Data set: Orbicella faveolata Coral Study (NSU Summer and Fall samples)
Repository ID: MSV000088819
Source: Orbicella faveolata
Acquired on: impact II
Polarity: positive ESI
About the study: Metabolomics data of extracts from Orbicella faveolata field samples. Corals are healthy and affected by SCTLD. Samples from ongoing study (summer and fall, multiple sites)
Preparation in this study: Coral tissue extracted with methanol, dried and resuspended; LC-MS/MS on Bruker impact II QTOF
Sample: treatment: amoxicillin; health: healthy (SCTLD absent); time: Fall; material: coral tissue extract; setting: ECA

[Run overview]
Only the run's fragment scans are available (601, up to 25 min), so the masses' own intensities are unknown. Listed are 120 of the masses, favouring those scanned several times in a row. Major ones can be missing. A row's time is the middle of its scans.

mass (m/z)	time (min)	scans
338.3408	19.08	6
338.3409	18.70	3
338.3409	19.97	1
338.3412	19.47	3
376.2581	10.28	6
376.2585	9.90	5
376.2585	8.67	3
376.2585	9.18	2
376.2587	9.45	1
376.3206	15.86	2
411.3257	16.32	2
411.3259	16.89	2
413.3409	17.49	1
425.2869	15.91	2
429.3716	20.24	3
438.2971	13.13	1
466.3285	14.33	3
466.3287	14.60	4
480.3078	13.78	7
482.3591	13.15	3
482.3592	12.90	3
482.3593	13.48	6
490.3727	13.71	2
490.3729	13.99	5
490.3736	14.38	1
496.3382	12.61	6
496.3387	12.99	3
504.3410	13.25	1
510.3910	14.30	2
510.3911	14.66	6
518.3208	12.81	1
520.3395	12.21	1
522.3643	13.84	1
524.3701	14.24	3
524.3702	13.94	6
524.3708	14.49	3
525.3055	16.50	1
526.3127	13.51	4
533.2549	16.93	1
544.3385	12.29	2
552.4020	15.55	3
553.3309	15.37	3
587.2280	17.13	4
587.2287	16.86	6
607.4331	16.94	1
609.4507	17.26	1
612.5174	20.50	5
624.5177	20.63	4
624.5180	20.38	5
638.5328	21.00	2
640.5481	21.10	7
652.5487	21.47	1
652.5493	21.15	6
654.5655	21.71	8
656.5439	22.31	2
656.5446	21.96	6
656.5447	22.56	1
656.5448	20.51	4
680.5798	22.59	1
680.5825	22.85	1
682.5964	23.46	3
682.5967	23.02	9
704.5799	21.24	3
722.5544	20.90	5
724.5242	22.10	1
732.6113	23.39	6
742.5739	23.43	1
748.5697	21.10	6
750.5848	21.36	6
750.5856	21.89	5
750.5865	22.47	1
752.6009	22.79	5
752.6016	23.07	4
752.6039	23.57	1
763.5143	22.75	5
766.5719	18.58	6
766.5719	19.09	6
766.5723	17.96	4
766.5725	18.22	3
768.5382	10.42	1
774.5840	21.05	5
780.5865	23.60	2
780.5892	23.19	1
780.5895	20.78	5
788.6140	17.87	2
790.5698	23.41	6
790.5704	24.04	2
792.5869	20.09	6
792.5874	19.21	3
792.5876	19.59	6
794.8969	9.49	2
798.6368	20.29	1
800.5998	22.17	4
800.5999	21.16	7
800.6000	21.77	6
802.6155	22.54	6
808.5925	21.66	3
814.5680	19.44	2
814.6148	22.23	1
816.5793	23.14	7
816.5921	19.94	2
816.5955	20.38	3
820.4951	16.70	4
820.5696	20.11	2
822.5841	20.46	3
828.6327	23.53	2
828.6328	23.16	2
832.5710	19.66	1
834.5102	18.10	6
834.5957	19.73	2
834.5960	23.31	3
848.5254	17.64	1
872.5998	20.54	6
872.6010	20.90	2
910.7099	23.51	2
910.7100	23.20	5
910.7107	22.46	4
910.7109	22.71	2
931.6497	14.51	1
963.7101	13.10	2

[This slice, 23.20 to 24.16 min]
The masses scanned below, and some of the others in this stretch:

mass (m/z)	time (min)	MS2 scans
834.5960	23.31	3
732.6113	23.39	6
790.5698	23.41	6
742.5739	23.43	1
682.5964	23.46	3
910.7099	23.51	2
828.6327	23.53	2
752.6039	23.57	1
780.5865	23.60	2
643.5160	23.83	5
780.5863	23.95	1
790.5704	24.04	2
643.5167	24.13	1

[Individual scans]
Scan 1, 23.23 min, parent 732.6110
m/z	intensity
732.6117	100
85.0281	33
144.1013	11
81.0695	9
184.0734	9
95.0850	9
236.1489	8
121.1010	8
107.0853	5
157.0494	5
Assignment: Candidate ion formulas, none certain: C45H82NO6+ 0.61. Under C45H82NO6+: peaks explained: 236.1489 C10H22NO5+, 157.0494 C7H9O4+, 121.1010 C9H13+, 107.0853 C8H11+, 95.0850 C7H11+, 85.0281 C4H5O2+, 81.0695 C6H9+.

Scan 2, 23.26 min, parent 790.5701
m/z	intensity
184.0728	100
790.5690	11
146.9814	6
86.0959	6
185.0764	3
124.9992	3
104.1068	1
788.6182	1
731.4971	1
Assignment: Ion formula probably C44H82NNaO7P+. Confidence 0.74.
Assigned peaks:
- 790.5690 = precursor
- 146.9814 = C2H5NaO4P+
- 86.0959 = C5H12N+

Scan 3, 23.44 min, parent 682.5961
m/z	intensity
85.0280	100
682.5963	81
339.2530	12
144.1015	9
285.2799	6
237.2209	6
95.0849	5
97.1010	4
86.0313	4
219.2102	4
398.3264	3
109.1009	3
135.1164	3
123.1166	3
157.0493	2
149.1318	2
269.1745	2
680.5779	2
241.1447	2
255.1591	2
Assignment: Candidate ion formulas, none certain: C41H80NO6+ 0.89. Under C41H80NO6+: peaks explained: 339.2530 C20H35O4+, 237.2209 C16H29O+, 95.0849 C7H11+, 85.0280 C4H5O2+.

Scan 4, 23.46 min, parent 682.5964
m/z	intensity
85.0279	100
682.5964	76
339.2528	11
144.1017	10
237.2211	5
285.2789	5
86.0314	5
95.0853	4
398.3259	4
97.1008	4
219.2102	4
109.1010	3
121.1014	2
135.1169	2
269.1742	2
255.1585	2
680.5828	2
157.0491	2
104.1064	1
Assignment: Candidate ion formulas, none certain: C41H80NO6+ 0.89. Under C41H80NO6+: peaks explained: 398.3259 C23H44NO4+, 339.2528 C20H35O4+, 285.2789 C18H37O2+, 237.2211 C16H29O+, 95.0853 C7H11+, 85.0279 C4H5O2+.

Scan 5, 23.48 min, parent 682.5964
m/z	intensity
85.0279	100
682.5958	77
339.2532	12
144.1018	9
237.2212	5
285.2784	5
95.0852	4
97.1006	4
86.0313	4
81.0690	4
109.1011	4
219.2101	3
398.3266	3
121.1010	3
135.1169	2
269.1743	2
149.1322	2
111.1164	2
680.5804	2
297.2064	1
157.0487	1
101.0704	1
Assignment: Candidate ion formulas, none certain: C41H80NO6+ 0.84. Under C41H80NO6+: fragment formulas: 339.2532 C20H35O4+, 285.2784 C18H37O2+, 237.2212 C16H29O+, 95.0852 C7H11+, 85.0279 C4H5O2+.

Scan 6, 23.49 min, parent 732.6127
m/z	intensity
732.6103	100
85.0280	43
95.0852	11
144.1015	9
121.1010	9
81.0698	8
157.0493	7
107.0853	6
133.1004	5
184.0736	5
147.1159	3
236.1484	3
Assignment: Candidate ion formulas, none certain: C45H82NO6+ 0.80. Under C45H82NO6+: assigned ions: 236.1484 C10H22NO5+, 157.0493 C7H9O4+, 147.1159 C11H15+, 133.1004 C10H13+, 121.1010 C9H13+, 107.0853 C8H11+, 95.0852 C7H11+, 85.0280 C4H5O2+, 81.0698 C6H9+.

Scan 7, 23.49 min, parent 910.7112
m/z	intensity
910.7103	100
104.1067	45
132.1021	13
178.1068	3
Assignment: Ion formula probably C56H96NO8+.
Assigned peaks:
- 910.7103 = precursor
- 178.1068 = C7H16NO4+
- 132.1021 = C6H14NO2+
- 104.1067 = C5H14NO+

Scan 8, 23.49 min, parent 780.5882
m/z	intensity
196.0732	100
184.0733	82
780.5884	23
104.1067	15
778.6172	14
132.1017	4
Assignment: Ion formula probably C45H83NO7P+. Confidence 0.65.
Assigned peaks:
- 780.5884 = precursor
- 196.0732 = C6H15NO4P+
- 132.1017 = C6H14NO2+
- 104.1067 = C5H14NO+

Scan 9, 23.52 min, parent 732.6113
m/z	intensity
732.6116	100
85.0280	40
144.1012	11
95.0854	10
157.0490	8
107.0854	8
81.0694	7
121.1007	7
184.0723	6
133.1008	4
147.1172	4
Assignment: Candidate ion formulas, none certain: C45H82NO6+ 0.61. Under C45H82NO6+: assigned ions: 157.0490 C7H9O4+, 147.1172 C11H15+, 133.1008 C10H13+, 121.1007 C9H13+, 107.0854 C8H11+, 95.0854 C7H11+, 85.0280 C4H5O2+, 81.0694 C6H9+.

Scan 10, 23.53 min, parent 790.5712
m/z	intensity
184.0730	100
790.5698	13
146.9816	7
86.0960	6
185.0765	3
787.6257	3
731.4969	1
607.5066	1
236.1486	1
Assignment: Ion formula probably C44H82NNaO7P+. Confidence 0.74.
Assigned peaks:
- 790.5698 = precursor
- 146.9816 = C2H5NaO4P+
- 86.0960 = C5H12N+

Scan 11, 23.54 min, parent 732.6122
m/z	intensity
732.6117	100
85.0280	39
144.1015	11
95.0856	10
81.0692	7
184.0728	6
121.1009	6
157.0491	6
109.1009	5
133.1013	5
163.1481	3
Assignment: Candidate ion formulas, none certain: C45H82NO6+ 0.74. Under C45H82NO6+: peaks explained: 163.1481 C12H19+, 157.0491 C7H9O4+, 133.1013 C10H13+, 121.1009 C9H13+, 109.1009 C8H13+, 95.0856 C7H11+, 85.0280 C4H5O2+, 81.0692 C6H9+.

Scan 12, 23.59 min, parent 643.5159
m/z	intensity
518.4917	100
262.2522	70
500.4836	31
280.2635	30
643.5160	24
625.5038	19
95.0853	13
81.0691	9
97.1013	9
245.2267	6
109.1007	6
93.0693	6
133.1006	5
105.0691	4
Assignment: C36H72N2O5P+; most likely C36H71N2O5P as [M+H]+. No structure assigned. Confidence 0.73.
Assigned peaks:
- 643.5160 = precursor
- 625.5038 = C36H70N2O4P+ loss of H2O
- 518.4917 = C34H64NO2+ loss of C2H8NO3P
- 500.4836 = C34H62NO+
- 280.2635 = C18H34NO+
- 262.2522 = C18H32N+
- 245.2267 = C18H29+
- 133.1006 = C10H13+
- 109.1007 = C8H13+
- 105.0691 = C8H9+
- 97.1013 = C7H13+
- 95.0853 = C7H11+
- 93.0693 = C7H9+
- 81.0691 = C6H9+
Structure candidates for C36H71N2O5P [M+H]+, most likely first:
- CCCCCCCCCC=CCCC=CC(O)C(COP(=O)(O)CCN)NC(=O)CCCCCCCCCCCCCCC (0.35)
- something else (0.65)

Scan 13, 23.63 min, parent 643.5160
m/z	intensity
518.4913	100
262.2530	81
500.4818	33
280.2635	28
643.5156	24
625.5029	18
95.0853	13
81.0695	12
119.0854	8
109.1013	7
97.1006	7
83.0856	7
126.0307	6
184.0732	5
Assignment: C36H72N2O5P+; most likely C36H71N2O5P as [M+H]+. No structure assigned. Confidence 0.73.
Assigned peaks:
- 643.5156 = precursor
- 625.5029 = C36H70N2O4P+ loss of H2O
- 518.4913 = C34H64NO2+ loss of C2H8NO3P
- 500.4818 = C34H62NO+
- 280.2635 = C18H34NO+
- 262.2530 = C18H32N+
- 126.0307 = C2H9NO3P+
- 119.0854 = C9H11+
- 109.1013 = C8H13+
- 97.1006 = C7H13+
- 95.0853 = C7H11+
- 83.0856 = C6H11+
- 81.0695 = C6H9+
Structure candidates for C36H71N2O5P [M+H]+, most likely first:
- CCCCCCCCCC=CCCC=CC(O)C(COP(=O)(O)CCN)NC(=O)CCCCCCCCCCCCCCC (0.35)
- something else (0.65)

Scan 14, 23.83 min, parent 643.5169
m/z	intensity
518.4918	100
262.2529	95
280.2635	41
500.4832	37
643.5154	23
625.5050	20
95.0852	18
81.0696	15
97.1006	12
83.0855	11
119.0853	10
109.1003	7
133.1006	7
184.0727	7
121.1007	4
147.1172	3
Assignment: C36H72N2O5P+; most likely C36H71N2O5P as [M+H]+. No structure assigned. Confidence 0.73.
Assigned peaks:
- 643.5154 = precursor
- 625.5050 = C36H70N2O4P+ loss of H2O
- 518.4918 = C34H64NO2+ loss of C2H8NO3P
- 500.4832 = C34H62NO+
- 280.2635 = C18H34NO+
- 262.2529 = C18H32N+
- 133.1006 = C10H13+
- 121.1007 = C9H13+
- 119.0853 = C9H11+
- 109.1003 = C8H13+
- 97.1006 = C7H13+
- 95.0852 = C7H11+
- 83.0855 = C6H11+
- 81.0696 = C6H9+
Structure candidates for C36H71N2O5P [M+H]+, most likely first:
- CCCCCCCCCC=CCCC=CC(O)C(COP(=O)(O)CCN)NC(=O)CCCCCCCCCCCCCCC (0.35)
- something else (0.65)

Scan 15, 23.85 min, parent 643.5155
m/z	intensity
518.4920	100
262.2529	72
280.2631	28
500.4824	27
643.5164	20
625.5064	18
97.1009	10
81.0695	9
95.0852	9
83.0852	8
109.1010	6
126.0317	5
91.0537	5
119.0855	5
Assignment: C36H72N2O5P+; most likely C36H71N2O5P as [M+H]+. No structure assigned. Confidence 0.73.
Assigned peaks:
- 643.5164 = precursor
- 625.5064 = C36H70N2O4P+ loss of H2O
- 518.4920 = C34H64NO2+ loss of C2H8NO3P
- 500.4824 = C34H62NO+
- 280.2631 = C18H34NO+
- 262.2529 = C18H32N+
- 126.0317 = C2H9NO3P+
- 119.0855 = C9H11+
- 109.1010 = C8H13+
- 97.1009 = C7H13+
- 95.0852 = C7H11+
- 91.0537 = C7H7+
- 83.0852 = C6H11+
- 81.0695 = C6H9+
Structure candidates for C36H71N2O5P [M+H]+, most likely first:
- CCCCCCCCCC=CCCC=CC(O)C(COP(=O)(O)CCN)NC(=O)CCCCCCCCCCCCCCC (0.35)
- something else (0.65)

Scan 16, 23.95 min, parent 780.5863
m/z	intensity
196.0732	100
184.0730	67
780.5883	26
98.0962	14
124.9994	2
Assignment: Ion formula probably C45H83NO7P+.
Assigned peaks:
- 780.5883 = precursor
- 196.0732 = C6H15NO4P+
- 98.0962 = C6H12N+

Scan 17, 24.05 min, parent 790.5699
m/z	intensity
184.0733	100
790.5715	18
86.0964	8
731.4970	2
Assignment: C46H81NO7P+; most likely C46H80NO7P as [M+H]+. No structure assigned. Confidence 0.78.
Assigned peaks:
- 790.5715 = precursor
- 86.0964 = C5H12N+

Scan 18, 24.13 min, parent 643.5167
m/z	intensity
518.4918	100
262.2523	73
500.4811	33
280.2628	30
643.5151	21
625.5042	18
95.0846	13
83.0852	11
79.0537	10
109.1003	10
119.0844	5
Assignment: C36H72N2O5P+; most likely C36H71N2O5P as [M+H]+. No structure assigned. Confidence 0.73.
Assigned peaks:
- 643.5151 = precursor
- 625.5042 = C36H70N2O4P+ loss of H2O
- 518.4918 = C34H64NO2+ loss of C2H8NO3P
- 500.4811 = C34H62NO+
- 280.2628 = C18H34NO+
- 262.2523 = C18H32N+
- 119.0844 = C9H11+
- 109.1003 = C8H13+
- 95.0846 = C7H11+
- 83.0852 = C6H11+
- 79.0537 = C6H7+
Structure candidates for C36H71N2O5P [M+H]+, most likely first:
- CCCCCCCCCC=CCCC=CC(O)C(COP(=O)(O)CCN)NC(=O)CCCCCCCCCCCCCCC (0.35)
- something else (0.65)

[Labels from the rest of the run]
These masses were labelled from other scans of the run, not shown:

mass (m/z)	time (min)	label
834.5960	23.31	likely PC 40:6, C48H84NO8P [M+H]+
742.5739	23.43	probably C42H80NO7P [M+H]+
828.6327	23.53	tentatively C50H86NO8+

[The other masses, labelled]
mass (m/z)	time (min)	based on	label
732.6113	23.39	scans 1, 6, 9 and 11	unknown
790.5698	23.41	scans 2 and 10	tentatively C44H82NNaO7P+
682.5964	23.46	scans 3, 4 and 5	unknown
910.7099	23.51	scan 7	tentatively C56H96NO8+
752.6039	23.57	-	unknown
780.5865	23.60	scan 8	tentatively C45H83NO7P+
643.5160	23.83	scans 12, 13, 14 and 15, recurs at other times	probably C36H71N2O5P [M+H]+ (perhaps background, or a peak's tail)
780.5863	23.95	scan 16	tentatively C45H83NO7P+
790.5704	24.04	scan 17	probably C46H80NO7P [M+H]+
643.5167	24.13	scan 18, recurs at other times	probably C36H71N2O5P [M+H]+ (perhaps background, or a peak's tail)